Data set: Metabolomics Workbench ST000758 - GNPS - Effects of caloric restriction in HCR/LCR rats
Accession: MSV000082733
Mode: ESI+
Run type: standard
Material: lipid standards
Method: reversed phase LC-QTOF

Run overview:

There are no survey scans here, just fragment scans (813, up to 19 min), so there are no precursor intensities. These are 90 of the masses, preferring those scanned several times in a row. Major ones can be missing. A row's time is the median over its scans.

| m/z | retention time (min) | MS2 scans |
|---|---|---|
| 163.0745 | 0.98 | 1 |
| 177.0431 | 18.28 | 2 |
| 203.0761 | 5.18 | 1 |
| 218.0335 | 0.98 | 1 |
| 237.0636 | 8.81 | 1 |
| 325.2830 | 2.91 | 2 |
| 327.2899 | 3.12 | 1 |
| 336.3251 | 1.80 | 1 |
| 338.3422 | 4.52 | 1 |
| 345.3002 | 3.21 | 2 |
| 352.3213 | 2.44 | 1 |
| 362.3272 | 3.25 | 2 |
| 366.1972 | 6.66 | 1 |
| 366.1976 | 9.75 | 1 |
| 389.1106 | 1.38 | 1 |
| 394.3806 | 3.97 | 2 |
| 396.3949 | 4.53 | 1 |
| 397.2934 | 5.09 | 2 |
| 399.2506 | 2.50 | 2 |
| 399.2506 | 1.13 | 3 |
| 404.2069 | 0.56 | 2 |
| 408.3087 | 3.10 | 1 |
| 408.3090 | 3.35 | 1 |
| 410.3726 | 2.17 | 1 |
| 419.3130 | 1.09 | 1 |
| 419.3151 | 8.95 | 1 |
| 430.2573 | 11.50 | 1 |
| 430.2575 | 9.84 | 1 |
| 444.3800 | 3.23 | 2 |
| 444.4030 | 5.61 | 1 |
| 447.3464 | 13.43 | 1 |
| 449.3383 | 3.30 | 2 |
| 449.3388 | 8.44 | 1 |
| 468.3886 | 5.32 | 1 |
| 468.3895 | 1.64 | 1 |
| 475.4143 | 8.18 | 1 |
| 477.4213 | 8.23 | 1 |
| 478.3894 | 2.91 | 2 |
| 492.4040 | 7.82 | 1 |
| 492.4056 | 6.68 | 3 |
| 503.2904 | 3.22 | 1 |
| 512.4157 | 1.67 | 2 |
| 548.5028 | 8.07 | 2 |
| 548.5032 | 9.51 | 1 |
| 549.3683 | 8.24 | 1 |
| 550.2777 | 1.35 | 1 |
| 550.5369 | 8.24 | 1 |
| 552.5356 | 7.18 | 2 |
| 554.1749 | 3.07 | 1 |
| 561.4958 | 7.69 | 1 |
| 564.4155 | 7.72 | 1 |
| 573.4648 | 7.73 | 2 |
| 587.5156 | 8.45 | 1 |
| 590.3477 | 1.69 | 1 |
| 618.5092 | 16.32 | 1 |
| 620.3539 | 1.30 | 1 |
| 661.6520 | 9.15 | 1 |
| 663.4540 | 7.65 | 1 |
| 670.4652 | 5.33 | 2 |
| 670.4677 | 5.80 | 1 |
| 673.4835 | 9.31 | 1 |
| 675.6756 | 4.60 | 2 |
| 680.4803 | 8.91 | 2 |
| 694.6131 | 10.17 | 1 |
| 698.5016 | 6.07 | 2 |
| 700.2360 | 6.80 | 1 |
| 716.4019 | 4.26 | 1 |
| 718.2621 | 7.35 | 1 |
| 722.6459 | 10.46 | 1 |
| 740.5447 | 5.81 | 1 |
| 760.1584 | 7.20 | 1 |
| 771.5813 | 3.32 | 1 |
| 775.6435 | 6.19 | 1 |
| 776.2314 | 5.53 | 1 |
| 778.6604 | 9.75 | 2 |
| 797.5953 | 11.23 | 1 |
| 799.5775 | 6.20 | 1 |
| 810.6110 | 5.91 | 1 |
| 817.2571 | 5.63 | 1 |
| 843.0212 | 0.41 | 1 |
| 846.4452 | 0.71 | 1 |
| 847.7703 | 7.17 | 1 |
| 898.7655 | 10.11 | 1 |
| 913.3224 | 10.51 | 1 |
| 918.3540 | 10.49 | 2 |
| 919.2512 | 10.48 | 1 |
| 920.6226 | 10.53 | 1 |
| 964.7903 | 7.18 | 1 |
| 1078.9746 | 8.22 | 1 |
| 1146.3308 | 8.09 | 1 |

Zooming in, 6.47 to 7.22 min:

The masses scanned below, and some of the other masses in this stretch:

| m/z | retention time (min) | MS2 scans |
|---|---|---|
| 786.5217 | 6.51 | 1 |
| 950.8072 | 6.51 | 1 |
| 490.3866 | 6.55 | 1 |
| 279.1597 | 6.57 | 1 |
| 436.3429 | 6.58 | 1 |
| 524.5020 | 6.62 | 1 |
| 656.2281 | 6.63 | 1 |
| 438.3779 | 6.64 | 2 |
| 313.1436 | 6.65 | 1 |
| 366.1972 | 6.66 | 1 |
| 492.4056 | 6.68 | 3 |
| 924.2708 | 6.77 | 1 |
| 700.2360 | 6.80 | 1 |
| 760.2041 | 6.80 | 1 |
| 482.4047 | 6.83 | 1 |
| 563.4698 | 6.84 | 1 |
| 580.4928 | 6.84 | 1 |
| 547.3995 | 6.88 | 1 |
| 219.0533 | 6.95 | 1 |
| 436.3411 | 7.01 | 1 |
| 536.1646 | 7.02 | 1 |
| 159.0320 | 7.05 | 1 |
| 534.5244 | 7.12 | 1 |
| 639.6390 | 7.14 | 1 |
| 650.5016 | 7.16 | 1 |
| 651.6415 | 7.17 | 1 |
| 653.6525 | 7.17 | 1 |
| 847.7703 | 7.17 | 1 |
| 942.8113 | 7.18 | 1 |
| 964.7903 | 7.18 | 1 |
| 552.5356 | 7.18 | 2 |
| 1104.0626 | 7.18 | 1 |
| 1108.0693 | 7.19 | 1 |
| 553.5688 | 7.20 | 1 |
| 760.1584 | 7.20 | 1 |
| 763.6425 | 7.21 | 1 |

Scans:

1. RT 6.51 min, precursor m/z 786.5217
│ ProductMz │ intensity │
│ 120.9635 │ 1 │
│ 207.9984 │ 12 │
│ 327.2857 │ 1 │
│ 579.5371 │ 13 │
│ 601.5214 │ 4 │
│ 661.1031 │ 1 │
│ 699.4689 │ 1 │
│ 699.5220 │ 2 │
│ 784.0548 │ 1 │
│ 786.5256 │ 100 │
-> Likely formula C40H78NO10P ([M+Na]+, ion C40H78NNaO10P+). Class: Glycerophospholipids.
Fragment ions: m/z 207.9984 C3H8NNaO6P+ | m/z 579.5371 C37H71O4+ | m/z 601.5214 C39H69O4+ | m/z 699.5220 C39H74NO7P+• | m/z 786.5256 C40H78NNaO10P+ (precursor)

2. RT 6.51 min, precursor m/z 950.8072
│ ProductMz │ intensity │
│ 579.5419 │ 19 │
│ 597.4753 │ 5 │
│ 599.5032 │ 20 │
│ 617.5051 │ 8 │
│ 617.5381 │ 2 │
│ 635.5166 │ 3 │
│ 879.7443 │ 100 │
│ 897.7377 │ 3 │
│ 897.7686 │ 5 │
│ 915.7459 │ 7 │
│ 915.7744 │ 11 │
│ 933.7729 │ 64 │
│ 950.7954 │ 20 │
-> Tentative composition C57H108NO9+.
Fragment ions: m/z 597.4753 C35H65O7+ | m/z 879.7443 C57H99O6+ | m/z 933.7729 C57H105O9+ | m/z 950.7954 C57H108NO9+ (precursor)

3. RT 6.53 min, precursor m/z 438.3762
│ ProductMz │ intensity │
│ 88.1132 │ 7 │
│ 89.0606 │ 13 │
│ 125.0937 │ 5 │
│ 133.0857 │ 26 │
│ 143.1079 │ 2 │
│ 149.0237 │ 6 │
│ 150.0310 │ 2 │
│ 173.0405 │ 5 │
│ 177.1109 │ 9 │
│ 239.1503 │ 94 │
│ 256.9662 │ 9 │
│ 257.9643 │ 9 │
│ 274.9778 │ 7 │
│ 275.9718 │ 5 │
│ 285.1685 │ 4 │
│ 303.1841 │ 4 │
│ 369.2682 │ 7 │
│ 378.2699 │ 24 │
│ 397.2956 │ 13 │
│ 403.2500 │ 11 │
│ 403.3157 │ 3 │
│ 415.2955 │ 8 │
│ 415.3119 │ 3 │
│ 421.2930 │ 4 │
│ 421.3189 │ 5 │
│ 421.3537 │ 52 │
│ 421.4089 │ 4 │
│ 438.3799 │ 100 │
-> Tentative composition C23H52NO6+. A better scan would help confirm this.
Fragment ions: m/z 239.1503 C10H23O6+ | m/z 421.3537 C23H49O6+ | m/z 438.3799 C23H52NO6+ (precursor)
Structure candidates for C23H48O6 [M+NH4]+, most likely first: 7% 2-[2-[2-[2-(2-tridecoxyethoxy)ethoxy]ethoxy]ethoxy]ethanol, CCCCCCCCCCCCCOCCOCCOCCOCCOCCO | 4% CCCCCCCCCCCC(C)OCCOCCOCCOCCOCCO (in silico) | 89% none of these

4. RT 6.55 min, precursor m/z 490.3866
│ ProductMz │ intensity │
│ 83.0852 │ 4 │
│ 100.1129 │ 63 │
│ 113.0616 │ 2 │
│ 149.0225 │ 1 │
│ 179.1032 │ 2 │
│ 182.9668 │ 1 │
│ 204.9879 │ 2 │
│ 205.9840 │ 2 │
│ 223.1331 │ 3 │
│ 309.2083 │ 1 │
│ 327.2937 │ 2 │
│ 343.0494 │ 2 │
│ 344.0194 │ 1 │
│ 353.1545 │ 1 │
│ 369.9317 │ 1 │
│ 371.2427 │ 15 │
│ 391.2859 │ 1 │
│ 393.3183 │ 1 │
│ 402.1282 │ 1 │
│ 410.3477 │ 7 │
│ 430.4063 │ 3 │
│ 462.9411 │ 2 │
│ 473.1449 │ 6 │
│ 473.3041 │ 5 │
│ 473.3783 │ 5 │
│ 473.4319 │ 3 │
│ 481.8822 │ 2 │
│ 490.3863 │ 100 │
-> Fragments with one fitting formula: 100.1129 C6H14N+, 83.0852 C6H11+. Tentative formulas, best first: C30H52NO4+ 0.08. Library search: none.

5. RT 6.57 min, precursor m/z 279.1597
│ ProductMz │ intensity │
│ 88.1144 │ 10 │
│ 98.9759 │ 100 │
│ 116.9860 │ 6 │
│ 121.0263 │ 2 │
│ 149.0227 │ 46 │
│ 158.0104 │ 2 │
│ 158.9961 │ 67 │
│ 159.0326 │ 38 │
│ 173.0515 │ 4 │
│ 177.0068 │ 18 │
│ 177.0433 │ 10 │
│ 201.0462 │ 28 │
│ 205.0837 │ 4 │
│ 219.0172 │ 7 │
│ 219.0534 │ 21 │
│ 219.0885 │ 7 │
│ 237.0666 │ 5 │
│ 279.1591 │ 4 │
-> Probably not a sample metabolite as such: calcium adduct ion, CaC10H27N2O4+.

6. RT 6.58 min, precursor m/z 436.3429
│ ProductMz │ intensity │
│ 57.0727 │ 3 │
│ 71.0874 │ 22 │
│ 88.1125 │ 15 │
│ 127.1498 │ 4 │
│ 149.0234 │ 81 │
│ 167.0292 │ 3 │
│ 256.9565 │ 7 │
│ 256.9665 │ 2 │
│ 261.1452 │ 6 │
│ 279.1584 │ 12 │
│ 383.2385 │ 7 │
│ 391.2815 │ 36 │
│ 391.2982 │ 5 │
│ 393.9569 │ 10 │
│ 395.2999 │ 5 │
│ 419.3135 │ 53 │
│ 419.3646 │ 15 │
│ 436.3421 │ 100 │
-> Likely formula C26H42O4 ([M+NH4]+, ion C26H46NO4+). Class: Benzene and substituted derivatives. A better scan would help confirm this.
Fragment ions: m/z 149.0234 C8H5O3+ | m/z 279.1584 C16H23O4+ | m/z 419.3135 C26H43O4+ | m/z 436.3421 C26H46NO4+ (precursor)

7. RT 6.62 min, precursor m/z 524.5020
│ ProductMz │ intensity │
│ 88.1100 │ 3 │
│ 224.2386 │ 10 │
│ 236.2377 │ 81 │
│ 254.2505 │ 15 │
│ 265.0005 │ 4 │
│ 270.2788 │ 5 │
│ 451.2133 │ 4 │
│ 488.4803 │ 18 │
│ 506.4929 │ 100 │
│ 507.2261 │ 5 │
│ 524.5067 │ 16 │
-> Tentatively the lipid Cer 33:1;O2 (C33H65NO3, [M+H]+). A better scan would help confirm this.
Fragment ions: m/z 224.2386 C15H30N+ | m/z 236.2377 C16H30N+ | m/z 270.2788 C17H36NO+ | m/z 488.4803 C33H62NO+ | m/z 506.4929 C33H64NO2+ | m/z 524.5067 C33H66NO3+ (precursor)

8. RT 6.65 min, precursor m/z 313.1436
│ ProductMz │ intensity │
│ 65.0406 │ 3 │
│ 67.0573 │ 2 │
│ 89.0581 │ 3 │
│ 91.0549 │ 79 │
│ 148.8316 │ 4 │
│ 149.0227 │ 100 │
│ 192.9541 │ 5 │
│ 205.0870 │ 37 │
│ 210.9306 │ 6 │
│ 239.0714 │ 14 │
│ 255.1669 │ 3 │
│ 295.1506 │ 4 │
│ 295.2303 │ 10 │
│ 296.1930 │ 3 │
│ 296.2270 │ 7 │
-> Likely Benzyl butyl phthalate, CCCCOC(=O)c1ccccc1C(=O)OCc1ccccc1 or a close isomer (C19H20O4, [M+H]+). Class: Benzene and substituted derivatives.
Fragment ions: m/z 91.0549 C7H7+ | m/z 149.0227 C8H5O3+ | m/z 205.0870 C12H13O3+ | m/z 239.0714 C15H11O3+
Structure candidates for C19H20O4 [M+H]+, most likely first: 44% Benzyl butyl phthalate, CCCCOC(=O)c1ccccc1C(=O)OCc1ccccc1 | 56% none of these

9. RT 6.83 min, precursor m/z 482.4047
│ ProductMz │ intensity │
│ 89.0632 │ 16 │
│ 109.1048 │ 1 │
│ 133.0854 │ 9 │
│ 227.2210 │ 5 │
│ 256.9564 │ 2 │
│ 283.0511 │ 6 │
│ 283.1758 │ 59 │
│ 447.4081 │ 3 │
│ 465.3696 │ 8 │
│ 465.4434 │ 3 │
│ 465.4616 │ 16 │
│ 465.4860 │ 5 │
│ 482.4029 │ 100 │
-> Likely formula C25H52O7 ([M+NH4]+, ion C25H56NO7+). A better scan would help confirm this.
Fragment ions: m/z 283.1758 C12H27O7+ | m/z 482.4029 C25H56NO7+ (precursor)
Structure candidates for C25H52O7 [M+NH4]+, most likely first: 21% CCCCCCCCCCCCCOCCOCCOCCOCCOCCOCCO | 7% CCCCCCCCCCCC(C)OCCOCCOCCOCCOCCOCCO (in silico) | 72% none of these

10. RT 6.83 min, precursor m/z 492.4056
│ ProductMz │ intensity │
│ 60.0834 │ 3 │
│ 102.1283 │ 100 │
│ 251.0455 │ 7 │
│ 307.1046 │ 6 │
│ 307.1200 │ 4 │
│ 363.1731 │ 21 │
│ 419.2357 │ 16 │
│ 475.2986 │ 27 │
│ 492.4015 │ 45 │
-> Fragments with one fitting formula: 102.1283 C6H16N+. Tentative formulas, best first: C30H54NO4+ 0.12. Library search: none.

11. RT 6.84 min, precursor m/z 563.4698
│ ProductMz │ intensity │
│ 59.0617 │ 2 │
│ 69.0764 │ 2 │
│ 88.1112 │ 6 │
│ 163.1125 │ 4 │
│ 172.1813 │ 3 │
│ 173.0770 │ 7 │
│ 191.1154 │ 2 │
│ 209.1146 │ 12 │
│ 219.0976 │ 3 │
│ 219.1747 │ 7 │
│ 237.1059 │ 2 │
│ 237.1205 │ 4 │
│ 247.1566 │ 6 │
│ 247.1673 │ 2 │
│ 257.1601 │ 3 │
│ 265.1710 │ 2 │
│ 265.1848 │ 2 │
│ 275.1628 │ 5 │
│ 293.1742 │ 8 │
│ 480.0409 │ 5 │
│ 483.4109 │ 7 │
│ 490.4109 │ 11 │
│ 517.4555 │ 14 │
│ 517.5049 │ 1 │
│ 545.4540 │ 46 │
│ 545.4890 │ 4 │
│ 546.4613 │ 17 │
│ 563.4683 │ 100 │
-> Tentative composition C35H63O5+. A better scan would help confirm this.

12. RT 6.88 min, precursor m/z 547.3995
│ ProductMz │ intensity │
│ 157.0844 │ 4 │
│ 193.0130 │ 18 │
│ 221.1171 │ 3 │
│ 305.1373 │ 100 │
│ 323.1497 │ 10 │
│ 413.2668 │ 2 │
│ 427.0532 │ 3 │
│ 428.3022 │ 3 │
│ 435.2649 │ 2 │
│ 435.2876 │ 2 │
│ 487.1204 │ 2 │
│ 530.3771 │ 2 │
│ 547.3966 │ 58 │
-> Likely formula C33H54O6 ([M+H]+, ion C33H55O6+). Class: Benzene and substituted derivatives. A better scan would help confirm this.
Fragment ions: m/z 193.0130 C9H5O5+ | m/z 305.1373 C17H21O5+ | m/z 323.1497 C17H23O6+ | m/z 547.3966 C33H55O6+ (precursor)
Structure candidates for C33H54O6 [M+H]+, most likely first: 17% trioctyl benzene-1,2,4-tricarboxylate, CCCCCCCCOC(=O)c1ccc(C(=O)OCCCCCCCC)c(C(=O)OCCCCCCCC)c1 | 11% Tris(2-ethylhexyl)trimellitate, CCCCC(CC)COC(=O)c1ccc(C(=O)OCC(CC)CCCC)c(C(=O)OCC(CC)CCCC)c1 | 8% tris(6-methylheptyl) benzene-1,2,4-tricarboxylate, CC(C)CCCCCOC(=O)c1ccc(C(=O)OCCCCCC(C)C)c(C(=O)OCCCCCC(C)C)c1 | 3% trioctan-2-yl benzene-1,2,4-tricarboxylate, CCCCCCC(C)OC(=O)c1ccc(C(=O)OC(C)CCCCCC)c(C(=O)OC(C)CCCCCC)c1 | 61% none of these

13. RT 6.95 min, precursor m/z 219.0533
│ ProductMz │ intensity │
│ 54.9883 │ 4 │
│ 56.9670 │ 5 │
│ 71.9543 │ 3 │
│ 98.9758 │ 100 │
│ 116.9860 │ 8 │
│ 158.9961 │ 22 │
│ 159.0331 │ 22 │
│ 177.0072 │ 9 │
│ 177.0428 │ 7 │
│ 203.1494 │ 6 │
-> Reads as metal adduct ion.

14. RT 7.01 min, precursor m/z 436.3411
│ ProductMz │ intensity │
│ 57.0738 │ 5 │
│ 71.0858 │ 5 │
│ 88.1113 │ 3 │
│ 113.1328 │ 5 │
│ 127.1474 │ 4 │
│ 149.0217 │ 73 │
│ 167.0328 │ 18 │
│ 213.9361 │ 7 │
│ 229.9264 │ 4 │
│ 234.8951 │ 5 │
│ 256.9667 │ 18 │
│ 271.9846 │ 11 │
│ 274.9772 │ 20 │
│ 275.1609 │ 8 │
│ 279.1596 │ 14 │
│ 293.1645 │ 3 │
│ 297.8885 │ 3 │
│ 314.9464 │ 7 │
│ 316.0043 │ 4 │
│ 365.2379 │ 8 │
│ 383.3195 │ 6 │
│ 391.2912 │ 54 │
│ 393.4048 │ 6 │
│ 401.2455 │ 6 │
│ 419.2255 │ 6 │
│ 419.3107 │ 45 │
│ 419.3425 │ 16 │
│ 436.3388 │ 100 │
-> Fragments with one fitting formula: 127.1474 C9H19+, 113.1328 C8H17+, 71.0858 C5H11+. No confident formula. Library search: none.

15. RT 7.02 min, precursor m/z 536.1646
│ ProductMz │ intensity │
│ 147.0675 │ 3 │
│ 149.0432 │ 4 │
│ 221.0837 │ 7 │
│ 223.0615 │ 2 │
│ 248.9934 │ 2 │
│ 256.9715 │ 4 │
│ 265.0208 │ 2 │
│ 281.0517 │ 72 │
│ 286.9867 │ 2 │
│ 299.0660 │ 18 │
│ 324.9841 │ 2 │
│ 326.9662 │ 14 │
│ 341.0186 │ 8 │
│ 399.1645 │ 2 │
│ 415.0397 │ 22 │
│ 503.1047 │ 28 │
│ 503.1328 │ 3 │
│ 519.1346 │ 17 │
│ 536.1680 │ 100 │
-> Reads as siloxane background ion.

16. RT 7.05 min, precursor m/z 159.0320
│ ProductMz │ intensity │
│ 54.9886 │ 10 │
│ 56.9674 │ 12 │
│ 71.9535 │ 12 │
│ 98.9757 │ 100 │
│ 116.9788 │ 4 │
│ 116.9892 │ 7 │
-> Reads as inorganic or metal-containing ion.

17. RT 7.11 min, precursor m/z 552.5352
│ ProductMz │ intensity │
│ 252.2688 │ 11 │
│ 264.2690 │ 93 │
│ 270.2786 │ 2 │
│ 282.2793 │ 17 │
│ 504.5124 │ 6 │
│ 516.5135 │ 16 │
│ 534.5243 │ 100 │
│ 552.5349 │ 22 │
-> Cer 18:1;O2/17:0, C35H69NO3, [M+H]+; ceramide by its class-specific fragments.
Fragment ions: m/z 252.2688 C17H34N+ | m/z 264.2690 C18H34N+ | m/z 282.2793 C18H36NO+ | m/z 504.5124 C34H66NO+ | m/z 516.5135 C35H66NO+ | m/z 534.5243 C35H68NO2+ | m/z 552.5349 C35H70NO3+ (precursor)

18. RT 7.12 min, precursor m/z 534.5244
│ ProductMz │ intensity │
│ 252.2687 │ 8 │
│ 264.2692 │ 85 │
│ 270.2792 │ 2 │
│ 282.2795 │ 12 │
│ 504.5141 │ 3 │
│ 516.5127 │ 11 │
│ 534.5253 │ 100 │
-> Appears at about the same time as scan 17, and the two masses fit one molecule, C35H69NO3, as [M+H]+ there and [M+H-H2O]+ here. So this ion is probably C35H68NO2+.
Fragment ions: m/z 252.2687 C17H34N+ | m/z 264.2692 C18H34N+ | m/z 282.2795 C18H36NO+ | m/z 516.5127 C35H66NO+ | m/z 534.5253 C35H68NO2+ (precursor)

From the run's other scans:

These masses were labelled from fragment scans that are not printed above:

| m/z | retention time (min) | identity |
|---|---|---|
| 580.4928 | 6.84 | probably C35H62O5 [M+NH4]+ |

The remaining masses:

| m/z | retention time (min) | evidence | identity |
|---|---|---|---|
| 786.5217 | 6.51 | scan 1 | probably C40H78NO10P [M+Na]+ |
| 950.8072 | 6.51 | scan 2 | tentatively C57H108NO9+ |
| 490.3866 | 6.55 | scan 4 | unknown |
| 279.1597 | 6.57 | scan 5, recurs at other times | probably a calcium adduct ion (perhaps background, or a peak's tail) |
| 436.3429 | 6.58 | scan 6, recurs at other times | probably C26H42O4 [M+NH4]+ (perhaps background, or a peak's tail) |
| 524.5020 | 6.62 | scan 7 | tentatively Cer 33:1;O2, C33H65NO3 [M+H]+ |
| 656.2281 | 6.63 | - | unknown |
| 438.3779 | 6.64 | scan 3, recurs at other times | tentatively C23H52NO6+ (perhaps background, or a peak's tail) |
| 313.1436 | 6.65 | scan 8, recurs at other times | likely Benzyl butyl phthalate or an isomer, C19H20O4 [M+H]+, usually a lab contaminant (perhaps background, or a peak's tail) |
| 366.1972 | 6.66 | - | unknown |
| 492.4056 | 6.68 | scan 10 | unknown |
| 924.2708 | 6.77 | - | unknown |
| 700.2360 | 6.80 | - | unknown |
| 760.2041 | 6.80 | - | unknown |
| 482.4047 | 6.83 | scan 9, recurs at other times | probably C25H52O7 [M+NH4]+ (perhaps background, or a peak's tail) |
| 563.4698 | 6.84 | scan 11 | tentatively C35H63O5+ |
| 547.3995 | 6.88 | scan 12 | probably C33H54O6 [M+H]+ |
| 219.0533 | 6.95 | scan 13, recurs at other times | probably a metal adduct ion (perhaps background, or a peak's tail) |
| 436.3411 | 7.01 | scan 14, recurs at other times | unknown (perhaps background, or a peak's tail) |
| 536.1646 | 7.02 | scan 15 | probably a siloxane background ion |
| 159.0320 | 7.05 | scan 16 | probably an inorganic or metal-containing ion |
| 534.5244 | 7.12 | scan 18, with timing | probably [M+H-H2O]+ of the molecule that gives 552.5356 (Cer 18:1;O2/17:0) |
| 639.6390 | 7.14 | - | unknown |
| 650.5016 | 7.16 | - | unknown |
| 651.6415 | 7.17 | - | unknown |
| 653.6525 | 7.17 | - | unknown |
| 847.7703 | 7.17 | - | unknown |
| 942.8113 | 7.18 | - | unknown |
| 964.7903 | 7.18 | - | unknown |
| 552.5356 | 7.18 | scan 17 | Cer 18:1;O2/17:0, C35H69NO3 [M+H]+ |
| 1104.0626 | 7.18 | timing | probably [2M+H]+ of the molecule that gives 552.5356 (Cer 18:1;O2/17:0) |
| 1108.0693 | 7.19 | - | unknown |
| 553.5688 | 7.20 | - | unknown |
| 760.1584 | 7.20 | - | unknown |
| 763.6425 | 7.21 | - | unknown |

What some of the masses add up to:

- At 7.18 min, 3 masses probably come from one molecule, Cer 18:1;O2/17:0 (C35H69NO3): 552.5356 [M+H]+, 534.5244 [M+H-H2O]+ and 1104.0626 [2M+H]+.